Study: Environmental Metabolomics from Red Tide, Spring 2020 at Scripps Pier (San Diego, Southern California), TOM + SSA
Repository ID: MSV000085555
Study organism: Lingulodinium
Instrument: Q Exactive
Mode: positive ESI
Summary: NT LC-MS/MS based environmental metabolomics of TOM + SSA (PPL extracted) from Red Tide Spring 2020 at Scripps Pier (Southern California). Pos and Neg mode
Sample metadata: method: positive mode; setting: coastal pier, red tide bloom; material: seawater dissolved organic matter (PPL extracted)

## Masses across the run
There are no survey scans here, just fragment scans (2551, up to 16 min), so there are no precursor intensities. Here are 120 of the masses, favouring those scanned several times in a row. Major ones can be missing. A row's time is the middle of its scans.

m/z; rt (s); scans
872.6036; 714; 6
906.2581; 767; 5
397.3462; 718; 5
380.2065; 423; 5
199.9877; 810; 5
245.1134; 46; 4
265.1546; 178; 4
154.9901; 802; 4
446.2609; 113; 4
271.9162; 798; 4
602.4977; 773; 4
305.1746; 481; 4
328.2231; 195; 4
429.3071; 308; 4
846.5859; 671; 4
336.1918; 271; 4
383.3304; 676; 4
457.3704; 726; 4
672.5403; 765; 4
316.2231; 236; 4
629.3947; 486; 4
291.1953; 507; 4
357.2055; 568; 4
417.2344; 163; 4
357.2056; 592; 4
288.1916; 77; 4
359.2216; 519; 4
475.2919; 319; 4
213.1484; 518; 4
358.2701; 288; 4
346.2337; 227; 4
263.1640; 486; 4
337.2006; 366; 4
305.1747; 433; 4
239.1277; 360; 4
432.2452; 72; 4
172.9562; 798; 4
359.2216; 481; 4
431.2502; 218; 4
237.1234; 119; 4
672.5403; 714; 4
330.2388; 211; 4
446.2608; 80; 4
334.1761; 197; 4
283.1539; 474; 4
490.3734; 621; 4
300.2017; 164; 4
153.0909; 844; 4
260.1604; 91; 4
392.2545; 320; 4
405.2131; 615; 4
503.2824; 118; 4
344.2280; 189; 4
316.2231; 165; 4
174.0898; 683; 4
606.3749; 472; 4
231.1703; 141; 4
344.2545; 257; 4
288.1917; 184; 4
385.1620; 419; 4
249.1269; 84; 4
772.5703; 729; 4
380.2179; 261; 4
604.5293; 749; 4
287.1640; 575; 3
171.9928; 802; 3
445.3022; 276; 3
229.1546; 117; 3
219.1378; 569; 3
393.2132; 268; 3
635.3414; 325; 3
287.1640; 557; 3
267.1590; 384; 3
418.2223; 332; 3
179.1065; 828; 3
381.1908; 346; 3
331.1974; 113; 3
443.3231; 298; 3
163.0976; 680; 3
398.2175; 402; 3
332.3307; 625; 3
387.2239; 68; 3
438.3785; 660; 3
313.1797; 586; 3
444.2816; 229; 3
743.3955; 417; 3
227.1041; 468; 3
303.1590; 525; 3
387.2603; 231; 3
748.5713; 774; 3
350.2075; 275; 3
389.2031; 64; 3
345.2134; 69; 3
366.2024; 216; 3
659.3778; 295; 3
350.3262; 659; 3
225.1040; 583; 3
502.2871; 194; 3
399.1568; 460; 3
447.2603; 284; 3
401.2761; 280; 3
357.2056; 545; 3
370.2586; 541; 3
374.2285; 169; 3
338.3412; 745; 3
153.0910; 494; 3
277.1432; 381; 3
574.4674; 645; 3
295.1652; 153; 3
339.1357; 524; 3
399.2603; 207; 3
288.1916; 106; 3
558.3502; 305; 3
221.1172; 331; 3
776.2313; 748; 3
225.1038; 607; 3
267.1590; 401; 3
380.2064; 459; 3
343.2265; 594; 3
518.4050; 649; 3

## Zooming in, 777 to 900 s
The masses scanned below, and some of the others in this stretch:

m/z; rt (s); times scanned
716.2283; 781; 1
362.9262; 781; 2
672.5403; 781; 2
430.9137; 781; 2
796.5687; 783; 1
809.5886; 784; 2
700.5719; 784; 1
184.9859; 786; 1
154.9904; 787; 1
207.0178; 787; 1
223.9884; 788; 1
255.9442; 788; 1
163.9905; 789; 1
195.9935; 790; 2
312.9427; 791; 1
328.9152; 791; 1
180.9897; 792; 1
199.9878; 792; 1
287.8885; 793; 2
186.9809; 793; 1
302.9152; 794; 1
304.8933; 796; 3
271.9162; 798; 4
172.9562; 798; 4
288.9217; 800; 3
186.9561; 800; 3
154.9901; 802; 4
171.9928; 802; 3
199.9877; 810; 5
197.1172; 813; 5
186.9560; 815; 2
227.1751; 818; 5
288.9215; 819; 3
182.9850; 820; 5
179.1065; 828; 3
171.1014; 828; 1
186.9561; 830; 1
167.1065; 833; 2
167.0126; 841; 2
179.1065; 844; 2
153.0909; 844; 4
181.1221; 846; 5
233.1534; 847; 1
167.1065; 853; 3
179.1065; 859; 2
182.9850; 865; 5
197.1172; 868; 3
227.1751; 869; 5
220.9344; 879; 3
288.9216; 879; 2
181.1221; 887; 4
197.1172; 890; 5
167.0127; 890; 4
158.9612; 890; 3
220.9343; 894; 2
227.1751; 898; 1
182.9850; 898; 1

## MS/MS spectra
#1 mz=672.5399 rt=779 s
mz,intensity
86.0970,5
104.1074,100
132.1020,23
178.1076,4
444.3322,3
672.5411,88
C38H74NO8+; most likely C38H73NO8 as [M+H]+. No structure assigned.
Fragment ions: 86.0970 = C5H12N+ | 104.1074 = C5H14NO+ | 132.1020 = C6H14NO2+ | 672.5411 = C38H74NO8+ (precursor)

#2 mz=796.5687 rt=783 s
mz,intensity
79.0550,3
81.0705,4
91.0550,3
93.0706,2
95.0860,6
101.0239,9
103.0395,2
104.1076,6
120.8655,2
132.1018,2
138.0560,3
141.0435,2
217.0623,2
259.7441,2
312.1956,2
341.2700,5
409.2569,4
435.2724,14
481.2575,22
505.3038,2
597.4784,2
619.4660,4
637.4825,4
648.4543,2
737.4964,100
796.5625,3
Ion formula probably C46H79NNaO8+.
Fragment ions: 95.0860 = C7H11+ | 101.0239 = C4H5O3+ | 104.1076 = C5H14NO+ | 341.2700 = C20H37O4+ | 409.2569 = C21H38NaO6+ | 435.2724 = C23H40NaO6+ | 481.2575 = C27H38NaO6+ | 737.4964 = C43H70NaO8+ | 796.5625 = C46H79NNaO8+ (precursor)

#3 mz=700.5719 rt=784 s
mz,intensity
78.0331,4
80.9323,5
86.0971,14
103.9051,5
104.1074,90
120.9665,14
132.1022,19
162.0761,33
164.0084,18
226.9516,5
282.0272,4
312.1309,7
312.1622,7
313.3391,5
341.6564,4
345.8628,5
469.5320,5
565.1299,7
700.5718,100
Ion formula probably C40H78NO8+.
Fragment ions: 78.0331 = C5H4N+ | 86.0971 = C5H12N+ | 104.1074 = C5H14NO+ | 132.1022 = C6H14NO2+ | 162.0761 = C6H12NO4+ | 700.5718 = C40H78NO8+ (precursor)

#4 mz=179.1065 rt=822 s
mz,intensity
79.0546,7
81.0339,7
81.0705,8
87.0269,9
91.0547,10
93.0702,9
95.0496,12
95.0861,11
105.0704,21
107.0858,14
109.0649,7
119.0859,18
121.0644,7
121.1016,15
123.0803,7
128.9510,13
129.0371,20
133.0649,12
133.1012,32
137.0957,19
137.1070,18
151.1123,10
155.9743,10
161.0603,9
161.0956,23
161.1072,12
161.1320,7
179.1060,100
Ion formula C11H15O2+; adduct and structure open.
Fragment ions: 79.0546 = C6H7+ | 81.0339 = C5H5O+ | 81.0705 = C6H9+ | 91.0547 = C7H7+ | 93.0702 = C7H9+ | 95.0496 = C6H7O+ | 95.0861 = C7H11+ | 105.0704 = C8H9+ | 107.0858 = C8H11+ | 109.0649 = C7H9O+ | 119.0859 = C9H11+ | 121.0644 = C8H9O+ | 121.1016 = C9H13+ | 123.0803 = C8H11O+ | 133.0649 = C9H9O+ | 133.1012 = C10H13+ | 137.0957 = C9H13O+ | 151.1123 = C10H15O+ | 161.0956 = C11H13O+ | 179.1060 = C11H15O2+ (precursor)

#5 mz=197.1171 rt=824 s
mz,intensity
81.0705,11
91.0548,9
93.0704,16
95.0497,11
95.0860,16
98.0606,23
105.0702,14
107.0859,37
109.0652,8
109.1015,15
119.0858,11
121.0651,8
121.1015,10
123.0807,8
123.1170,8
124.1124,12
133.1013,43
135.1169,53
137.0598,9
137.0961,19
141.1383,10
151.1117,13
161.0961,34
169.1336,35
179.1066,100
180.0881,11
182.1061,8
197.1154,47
[M+H]+ of C11H16O3; best candidate, uncertain: Loliolide, CC1(C)CC(O)CC2(C)OC(=O)C=C12.
Fragment ions: 81.0705 = C6H9+ | 91.0548 = C7H7+ | 93.0704 = C7H9+ | 95.0497 = C6H7O+ | 95.0860 = C7H11+ | 105.0702 = C8H9+ | 107.0859 = C8H11+ | 109.0652 = C7H9O+ | 109.1015 = C8H13+ | 119.0858 = C9H11+ | 121.0651 = C8H9O+ | 121.1015 = C9H13+ | 123.0807 = C8H11O+ | 123.1170 = C9H15+ | 133.1013 = C10H13+ | 135.1169 = C10H15+ | 137.0598 = C8H9O2+ | 137.0961 = C9H13O+ | 151.1117 = C10H15O+ | 161.0961 = C11H13O+ | 179.1066 = C11H15O2+ | 197.1154 = C11H17O3+ (precursor)
Possible structures for C11H16O3 [M+H]+ (probability): Loliolide, CC1(C)CC(O)CC2(C)OC(=O)C=C12: 0.55 | not listed: 0.45

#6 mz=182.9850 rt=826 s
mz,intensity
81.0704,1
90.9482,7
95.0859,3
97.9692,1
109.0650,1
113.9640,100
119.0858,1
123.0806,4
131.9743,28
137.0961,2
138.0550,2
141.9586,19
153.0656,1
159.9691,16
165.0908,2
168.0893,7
Likely inorganic or metal-containing ion.

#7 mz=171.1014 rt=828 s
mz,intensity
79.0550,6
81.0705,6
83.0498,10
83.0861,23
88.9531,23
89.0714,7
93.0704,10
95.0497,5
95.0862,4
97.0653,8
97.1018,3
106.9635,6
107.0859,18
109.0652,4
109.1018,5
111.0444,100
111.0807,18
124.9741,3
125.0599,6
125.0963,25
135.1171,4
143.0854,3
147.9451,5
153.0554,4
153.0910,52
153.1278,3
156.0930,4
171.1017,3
Ion formula C9H15O3+; adduct and structure open.
Fragment ions: 79.0550 = C6H7+ | 81.0705 = C6H9+ | 83.0498 = C5H7O+ | 83.0861 = C6H11+ | 93.0704 = C7H9+ | 95.0497 = C6H7O+ | 95.0862 = C7H11+ | 97.0653 = C6H9O+ | 107.0859 = C8H11+ | 109.0652 = C7H9O+ | 109.1018 = C8H13+ | 111.0444 = C6H7O2+ | 111.0807 = C7H11O+ | 125.0599 = C7H9O2+ | 125.0963 = C8H13O+ | 153.0910 = C9H13O2+ | 171.1017 = C9H15O3+ (precursor)

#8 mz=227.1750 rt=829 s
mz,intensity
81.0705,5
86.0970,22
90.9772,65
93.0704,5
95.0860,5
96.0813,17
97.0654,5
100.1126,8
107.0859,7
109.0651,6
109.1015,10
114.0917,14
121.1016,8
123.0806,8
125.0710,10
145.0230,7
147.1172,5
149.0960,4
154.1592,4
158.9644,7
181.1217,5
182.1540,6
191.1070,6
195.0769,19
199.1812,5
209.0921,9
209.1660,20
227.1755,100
Ion formula probably C12H23N2O2+.
Fragment ions: 81.0705 = C6H9+ | 86.0970 = C5H12N+ | 93.0704 = C7H9+ | 95.0860 = C7H11+ | 96.0813 = C6H10N+ | 97.0654 = C6H9O+ | 100.1126 = C6H14N+ | 107.0859 = C8H11+ | 109.0651 = C7H9O+ | 109.1015 = C8H13+ | 114.0917 = C6H12NO+ | 121.1016 = C9H13+ | 123.0806 = C8H11O+ | 125.0710 = C6H9N2O+ | 147.1172 = C11H15+ | 149.0960 = C10H13O+ | 154.1592 = C10H20N+ | 181.1217 = C11H17O2+ | 182.1540 = C11H20NO+ | 199.1812 = C11H23N2O+ | 209.1660 = C12H21N2O+ | 227.1755 = C12H23N2O2+ (precursor)
Possible structures for C12H22N2O2 [M+H]+ (probability): 1,8-diazacyclotetradeca-7,14-diene-7,14-diol, OC1=NCCCCCC(O)=NCCCCC1: 0.10 | not listed: 0.90

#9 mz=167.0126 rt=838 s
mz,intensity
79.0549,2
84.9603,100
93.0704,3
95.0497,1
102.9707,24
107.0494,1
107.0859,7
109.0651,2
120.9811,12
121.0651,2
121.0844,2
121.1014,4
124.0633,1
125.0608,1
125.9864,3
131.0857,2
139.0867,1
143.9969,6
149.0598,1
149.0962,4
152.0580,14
Likely inorganic or metal-containing ion.

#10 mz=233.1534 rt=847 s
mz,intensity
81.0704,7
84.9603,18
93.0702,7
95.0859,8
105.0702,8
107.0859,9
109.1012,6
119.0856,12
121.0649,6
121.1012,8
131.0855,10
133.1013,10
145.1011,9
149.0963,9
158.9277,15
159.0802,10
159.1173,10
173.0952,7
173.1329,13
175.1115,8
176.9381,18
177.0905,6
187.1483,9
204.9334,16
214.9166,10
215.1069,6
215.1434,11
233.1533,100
Losses from the precursor: H2O to 215.1434, CH2O2 to 187.1483, C4H8 to 177.0905, C2H4O2 to 173.1329. Small ions: 173.1329 C13H17+, 159.1173 C12H15+, 149.0963 C10H13O+, 145.1011 C11H13+, 133.1013 C10H13+, 131.0855 C10H11+, 121.1012 C9H13+, 121.0649 C8H9O+, 119.0856 C9H11+, 109.1012 C8H13+, 107.0859 C8H11+, 105.0702 C8H9+, 95.0859 C7H11+, 93.0702 C7H9+, 81.0704 C6H9+. No confident formula. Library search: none.

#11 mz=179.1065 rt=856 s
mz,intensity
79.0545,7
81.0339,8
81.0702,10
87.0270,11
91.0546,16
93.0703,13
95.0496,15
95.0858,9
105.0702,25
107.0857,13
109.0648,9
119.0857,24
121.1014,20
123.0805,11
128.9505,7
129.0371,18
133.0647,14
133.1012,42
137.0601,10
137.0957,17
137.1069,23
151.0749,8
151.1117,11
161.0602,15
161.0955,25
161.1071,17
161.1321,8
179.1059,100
Ion formula C11H15O2+; adduct and structure open.
Fragment ions: 79.0545 = C6H7+ | 81.0339 = C5H5O+ | 81.0702 = C6H9+ | 91.0546 = C7H7+ | 93.0703 = C7H9+ | 95.0496 = C6H7O+ | 95.0858 = C7H11+ | 105.0702 = C8H9+ | 107.0857 = C8H11+ | 109.0648 = C7H9O+ | 119.0857 = C9H11+ | 121.1014 = C9H13+ | 123.0805 = C8H11O+ | 133.0647 = C9H9O+ | 133.1012 = C10H13+ | 137.0601 = C8H9O2+ | 137.0957 = C9H13O+ | 151.0749 = C9H11O2+ | 151.1117 = C10H15O+ | 161.0955 = C11H13O+ | 179.1059 = C11H15O2+ (precursor)

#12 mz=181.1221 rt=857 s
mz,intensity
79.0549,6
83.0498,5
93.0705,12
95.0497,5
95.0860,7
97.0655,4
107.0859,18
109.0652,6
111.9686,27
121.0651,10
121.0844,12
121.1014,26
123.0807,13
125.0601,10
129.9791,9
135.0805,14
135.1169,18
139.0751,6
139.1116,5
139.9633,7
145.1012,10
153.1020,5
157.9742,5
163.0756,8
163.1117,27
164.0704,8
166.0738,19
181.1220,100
Losses from the precursor: H2O to 163.1117, CH2O2 to 135.1169, C2H6O to 135.0805, C2H4O2 to 121.1014. Small ions: 163.1117 C11H15O+, 139.1116 C9H15O+, 135.1169 C10H15+, 135.0805 C9H11O+, 125.0601 C7H9O2+, 123.0807 C8H11O+, 121.1014 C9H13+, 121.0651 C8H9O+, 109.0652 C7H9O+, 107.0859 C8H11+, 97.0655 C6H9O+, 95.0860 C7H11+, 95.0497 C6H7O+, 93.0705 C7H9+, 83.0498 C5H7O+, 79.0549 C6H7+. No confident formula. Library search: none.

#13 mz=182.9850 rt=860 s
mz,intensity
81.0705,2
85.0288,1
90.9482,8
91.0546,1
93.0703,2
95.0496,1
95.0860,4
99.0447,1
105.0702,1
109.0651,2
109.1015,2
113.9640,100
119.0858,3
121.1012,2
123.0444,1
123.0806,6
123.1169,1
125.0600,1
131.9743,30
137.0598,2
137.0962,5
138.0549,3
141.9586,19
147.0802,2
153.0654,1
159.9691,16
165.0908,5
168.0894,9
Probably not a sample metabolite as such: iron adduct ion, FeC5H7N2O2+. This scan alone may not settle the call.

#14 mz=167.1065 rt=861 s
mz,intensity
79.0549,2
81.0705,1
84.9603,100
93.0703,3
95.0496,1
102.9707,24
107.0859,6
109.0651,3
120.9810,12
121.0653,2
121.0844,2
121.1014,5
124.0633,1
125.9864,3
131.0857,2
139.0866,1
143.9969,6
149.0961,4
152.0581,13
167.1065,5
Ion formula probably C10H15O2+. Much of the strong signal is not assigned to this ion.

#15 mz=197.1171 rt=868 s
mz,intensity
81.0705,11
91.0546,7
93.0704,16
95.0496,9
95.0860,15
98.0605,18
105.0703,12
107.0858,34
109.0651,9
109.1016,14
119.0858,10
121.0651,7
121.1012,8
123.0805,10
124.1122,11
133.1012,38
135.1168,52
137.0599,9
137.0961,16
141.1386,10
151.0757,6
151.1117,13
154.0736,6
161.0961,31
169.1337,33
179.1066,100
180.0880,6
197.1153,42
[M+H]+ of C11H16O3; best candidate, uncertain: Loliolide, CC1(C)CC(O)CC2(C)OC(=O)C=C12. Class: Benzofurans.
Fragment ions: 81.0705 = C6H9+ | 91.0546 = C7H7+ | 93.0704 = C7H9+ | 95.0496 = C6H7O+ | 95.0860 = C7H11+ | 105.0703 = C8H9+ | 107.0858 = C8H11+ | 109.0651 = C7H9O+ | 109.1016 = C8H13+ | 119.0858 = C9H11+ | 121.0651 = C8H9O+ | 121.1012 = C9H13+ | 123.0805 = C8H11O+ | 133.1012 = C10H13+ | 135.1168 = C10H15+ | 137.0599 = C8H9O2+ | 137.0961 = C9H13O+ | 151.0757 = C9H11O2+ | 151.1117 = C10H15O+ | 161.0961 = C11H13O+ | 179.1066 = C11H15O2+ | 197.1153 = C11H17O3+ (precursor)
Possible structures for C11H16O3 [M+H]+ (probability): Loliolide, CC1(C)CC(O)CC2(C)OC(=O)C=C12: 0.55 | not listed: 0.45

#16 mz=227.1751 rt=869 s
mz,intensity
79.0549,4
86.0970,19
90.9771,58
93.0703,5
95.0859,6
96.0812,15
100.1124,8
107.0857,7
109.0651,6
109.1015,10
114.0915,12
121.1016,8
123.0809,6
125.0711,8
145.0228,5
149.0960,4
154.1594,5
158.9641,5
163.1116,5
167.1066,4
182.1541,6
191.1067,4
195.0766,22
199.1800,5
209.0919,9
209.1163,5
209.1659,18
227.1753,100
Ion formula probably C12H23N2O2+.
Fragment ions: 79.0549 = C6H7+ | 86.0970 = C5H12N+ | 93.0703 = C7H9+ | 95.0859 = C7H11+ | 96.0812 = C6H10N+ | 100.1124 = C6H14N+ | 107.0857 = C8H11+ | 109.0651 = C7H9O+ | 109.1015 = C8H13+ | 114.0915 = C6H12NO+ | 121.1016 = C9H13+ | 123.0809 = C8H11O+ | 125.0711 = C6H9N2O+ | 149.0960 = C10H13O+ | 154.1594 = C10H20N+ | 163.1116 = C11H15O+ | 167.1066 = C10H15O2+ | 182.1541 = C11H20NO+ | 199.1800 = C11H23N2O+ | 209.1659 = C12H21N2O+ | 227.1753 = C12H23N2O2+ (precursor)
Possible structures for C12H22N2O2 [M+H]+ (probability): 1,8-diazacyclotetradeca-7,14-diene-7,14-diol, OC1=NCCCCCC(O)=NCCCCC1: 0.10 | not listed: 0.90

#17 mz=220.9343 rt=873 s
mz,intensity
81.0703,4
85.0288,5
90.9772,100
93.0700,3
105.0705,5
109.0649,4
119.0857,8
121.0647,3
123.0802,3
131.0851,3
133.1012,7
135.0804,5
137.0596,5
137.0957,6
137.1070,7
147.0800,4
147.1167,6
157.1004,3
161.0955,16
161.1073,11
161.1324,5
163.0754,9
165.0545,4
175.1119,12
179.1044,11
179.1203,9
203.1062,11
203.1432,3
No confident formula. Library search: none.

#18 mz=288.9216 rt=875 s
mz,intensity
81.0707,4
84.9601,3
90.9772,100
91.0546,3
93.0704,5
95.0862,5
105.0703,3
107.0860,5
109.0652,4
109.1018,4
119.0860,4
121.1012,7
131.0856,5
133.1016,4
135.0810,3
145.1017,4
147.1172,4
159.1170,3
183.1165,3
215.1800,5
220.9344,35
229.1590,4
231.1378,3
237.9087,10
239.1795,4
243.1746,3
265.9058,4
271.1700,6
No confident formula. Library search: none.

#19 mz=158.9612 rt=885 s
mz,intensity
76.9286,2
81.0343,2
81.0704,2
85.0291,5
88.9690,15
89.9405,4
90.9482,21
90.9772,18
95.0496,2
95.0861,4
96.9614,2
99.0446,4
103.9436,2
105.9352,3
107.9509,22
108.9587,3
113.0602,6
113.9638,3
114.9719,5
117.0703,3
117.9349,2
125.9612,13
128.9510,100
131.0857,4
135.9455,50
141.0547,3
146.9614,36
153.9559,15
Likely inorganic or metal-containing ion.

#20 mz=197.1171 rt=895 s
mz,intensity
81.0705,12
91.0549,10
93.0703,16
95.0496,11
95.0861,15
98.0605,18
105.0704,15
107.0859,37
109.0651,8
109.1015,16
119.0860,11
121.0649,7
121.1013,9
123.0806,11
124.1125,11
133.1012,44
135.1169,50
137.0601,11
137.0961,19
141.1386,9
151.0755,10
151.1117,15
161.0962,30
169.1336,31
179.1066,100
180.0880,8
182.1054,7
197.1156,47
[M+H]+ of C11H16O3; best candidate, uncertain: Loliolide, CC1(C)CC(O)CC2(C)OC(=O)C=C12.
Fragment ions: 81.0705 = C6H9+ | 91.0549 = C7H7+ | 93.0703 = C7H9+ | 95.0496 = C6H7O+ | 95.0861 = C7H11+ | 105.0704 = C8H9+ | 107.0859 = C8H11+ | 109.0651 = C7H9O+ | 109.1015 = C8H13+ | 119.0860 = C9H11+ | 121.0649 = C8H9O+ | 121.1013 = C9H13+ | 123.0806 = C8H11O+ | 133.1012 = C10H13+ | 135.1169 = C10H15+ | 137.0601 = C8H9O2+ | 137.0961 = C9H13O+ | 151.0755 = C9H11O2+ | 151.1117 = C10H15O+ | 161.0962 = C11H13O+ | 179.1066 = C11H15O2+ | 197.1156 = C11H17O3+ (precursor)
Possible structures for C11H16O3 [M+H]+ (probability): Loliolide, CC1(C)CC(O)CC2(C)OC(=O)C=C12: 0.55 | not listed: 0.45

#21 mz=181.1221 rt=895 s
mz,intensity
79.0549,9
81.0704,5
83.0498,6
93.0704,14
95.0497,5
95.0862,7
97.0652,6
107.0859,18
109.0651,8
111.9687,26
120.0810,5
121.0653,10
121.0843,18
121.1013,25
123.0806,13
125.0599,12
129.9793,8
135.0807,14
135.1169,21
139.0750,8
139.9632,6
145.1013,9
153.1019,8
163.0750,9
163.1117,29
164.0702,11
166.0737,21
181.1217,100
Losses from the precursor: H2O to 163.1117, CH2O2 to 135.1169, C2H6O to 135.0807, C2H4O2 to 121.1013. Small ions: 163.1117 C11H15O+, 135.1169 C10H15+, 135.0807 C9H11O+, 125.0599 C7H9O2+, 123.0806 C8H11O+, 121.1013 C9H13+, 121.0653 C8H9O+, 109.0651 C7H9O+, 107.0859 C8H11+, 97.0652 C6H9O+, 95.0862 C7H11+, 95.0497 C6H7O+, 93.0704 C7H9+, 83.0498 C5H7O+, 81.0704 C6H9+, 79.0549 C6H7+. No confident formula. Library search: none.

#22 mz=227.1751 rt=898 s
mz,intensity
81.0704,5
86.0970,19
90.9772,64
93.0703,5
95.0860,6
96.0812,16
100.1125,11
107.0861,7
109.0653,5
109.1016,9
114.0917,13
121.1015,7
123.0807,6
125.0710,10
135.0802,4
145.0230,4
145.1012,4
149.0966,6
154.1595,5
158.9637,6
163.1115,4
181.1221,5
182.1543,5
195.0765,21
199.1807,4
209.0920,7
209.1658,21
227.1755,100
Ion formula probably C12H23N2O2+.
Fragment ions: 81.0704 = C6H9+ | 86.0970 = C5H12N+ | 93.0703 = C7H9+ | 95.0860 = C7H11+ | 96.0812 = C6H10N+ | 100.1125 = C6H14N+ | 107.0861 = C8H11+ | 109.0653 = C7H9O+ | 109.1016 = C8H13+ | 114.0917 = C6H12NO+ | 121.1015 = C9H13+ | 123.0807 = C8H11O+ | 125.0710 = C6H9N2O+ | 135.0802 = C9H11O+ | 145.1012 = C11H13+ | 149.0966 = C10H13O+ | 154.1595 = C10H20N+ | 163.1115 = C11H15O+ | 181.1221 = C11H17O2+ | 182.1543 = C11H20NO+ | 199.1807 = C11H23N2O+ | 209.1658 = C12H21N2O+ | 227.1755 = C12H23N2O2+ (precursor)
Possible structures for C12H22N2O2 [M+H]+ (probability): 1,8-diazacyclotetradeca-7,14-diene-7,14-diol, OC1=NCCCCCC(O)=NCCCCC1: 0.10 | not listed: 0.90

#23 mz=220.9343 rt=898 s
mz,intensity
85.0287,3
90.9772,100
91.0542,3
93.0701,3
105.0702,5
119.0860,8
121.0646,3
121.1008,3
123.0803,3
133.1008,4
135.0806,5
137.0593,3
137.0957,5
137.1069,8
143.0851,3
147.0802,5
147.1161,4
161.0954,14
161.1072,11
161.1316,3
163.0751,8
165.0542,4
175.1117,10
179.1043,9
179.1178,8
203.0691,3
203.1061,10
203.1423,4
No confident formula. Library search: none.

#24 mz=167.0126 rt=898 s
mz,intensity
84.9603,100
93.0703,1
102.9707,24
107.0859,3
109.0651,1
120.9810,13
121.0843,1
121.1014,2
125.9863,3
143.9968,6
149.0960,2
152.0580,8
Likely inorganic or metal-containing ion.

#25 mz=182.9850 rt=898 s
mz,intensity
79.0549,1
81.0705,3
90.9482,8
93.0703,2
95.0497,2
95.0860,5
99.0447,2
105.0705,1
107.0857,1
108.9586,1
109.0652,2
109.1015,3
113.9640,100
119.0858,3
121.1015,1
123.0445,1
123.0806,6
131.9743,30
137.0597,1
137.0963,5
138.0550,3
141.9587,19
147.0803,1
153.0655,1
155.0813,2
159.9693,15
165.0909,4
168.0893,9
Probably not a sample metabolite as such: iron adduct ion, FeC5H7N2O2+. This scan alone may not settle the call.

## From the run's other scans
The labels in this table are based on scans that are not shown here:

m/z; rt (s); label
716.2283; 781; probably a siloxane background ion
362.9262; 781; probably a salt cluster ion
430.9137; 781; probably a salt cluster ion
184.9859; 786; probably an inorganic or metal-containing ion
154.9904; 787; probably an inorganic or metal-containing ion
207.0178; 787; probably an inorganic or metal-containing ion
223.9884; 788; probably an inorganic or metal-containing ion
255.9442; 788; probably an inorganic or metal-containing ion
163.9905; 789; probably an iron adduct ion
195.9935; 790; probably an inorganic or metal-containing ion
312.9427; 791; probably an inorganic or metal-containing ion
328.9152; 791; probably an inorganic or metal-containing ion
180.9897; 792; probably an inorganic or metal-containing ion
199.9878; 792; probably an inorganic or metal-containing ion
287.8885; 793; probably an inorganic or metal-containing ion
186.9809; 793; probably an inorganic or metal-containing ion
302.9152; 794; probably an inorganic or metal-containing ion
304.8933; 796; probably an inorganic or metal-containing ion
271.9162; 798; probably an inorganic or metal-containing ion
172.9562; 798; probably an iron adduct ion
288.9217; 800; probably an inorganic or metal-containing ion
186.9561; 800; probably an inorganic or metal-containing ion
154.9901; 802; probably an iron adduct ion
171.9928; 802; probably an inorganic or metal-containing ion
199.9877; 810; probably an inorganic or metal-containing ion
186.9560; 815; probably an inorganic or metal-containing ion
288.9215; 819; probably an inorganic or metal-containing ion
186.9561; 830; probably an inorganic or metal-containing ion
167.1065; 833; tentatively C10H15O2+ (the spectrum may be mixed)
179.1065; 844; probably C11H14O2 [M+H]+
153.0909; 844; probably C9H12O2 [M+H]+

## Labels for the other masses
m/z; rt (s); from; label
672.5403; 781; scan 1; probably C38H73NO8 [M+H]+
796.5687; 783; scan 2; tentatively C46H79NNaO8+
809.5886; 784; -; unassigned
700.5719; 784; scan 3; tentatively C40H78NO8+
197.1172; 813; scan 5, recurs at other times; tentatively Loliolide, C11H16O3 [M+H]+ (perhaps background, or a peak's tail)
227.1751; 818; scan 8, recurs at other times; tentatively C12H23N2O2+ (perhaps background, or a peak's tail)
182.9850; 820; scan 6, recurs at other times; probably an inorganic or metal-containing ion (perhaps background, or a peak's tail)
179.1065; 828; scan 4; C11H15O2+
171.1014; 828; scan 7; C9H15O3+
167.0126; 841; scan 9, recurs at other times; probably an inorganic or metal-containing ion (perhaps background, or a peak's tail)
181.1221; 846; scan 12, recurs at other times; unassigned (perhaps background, or a peak's tail)
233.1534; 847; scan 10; unassigned
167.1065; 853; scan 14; tentatively C10H15O2+ (the spectrum may be mixed)
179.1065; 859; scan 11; C11H15O2+
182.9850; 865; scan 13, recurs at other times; probably an iron adduct ion (perhaps background, or a peak's tail)
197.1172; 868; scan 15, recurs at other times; tentatively Loliolide, C11H16O3 [M+H]+ (perhaps background, or a peak's tail)
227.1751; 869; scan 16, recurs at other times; tentatively C12H23N2O2+ (perhaps background, or a peak's tail)
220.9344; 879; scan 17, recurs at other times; unassigned (perhaps background, or a peak's tail)
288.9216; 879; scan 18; unassigned
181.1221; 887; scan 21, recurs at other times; unassigned (perhaps background, or a peak's tail)
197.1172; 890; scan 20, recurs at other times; tentatively Loliolide, C11H16O3 [M+H]+ (perhaps background, or a peak's tail)
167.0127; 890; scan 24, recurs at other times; probably an inorganic or metal-containing ion (perhaps background, or a peak's tail)
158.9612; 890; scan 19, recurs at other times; probably an inorganic or metal-containing ion (perhaps background, or a peak's tail)
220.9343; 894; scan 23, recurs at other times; unassigned (perhaps background, or a peak's tail)
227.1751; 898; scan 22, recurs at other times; tentatively C12H23N2O2+ (perhaps background, or a peak's tail)
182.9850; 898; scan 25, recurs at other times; probably an iron adduct ion (perhaps background, or a peak's tail)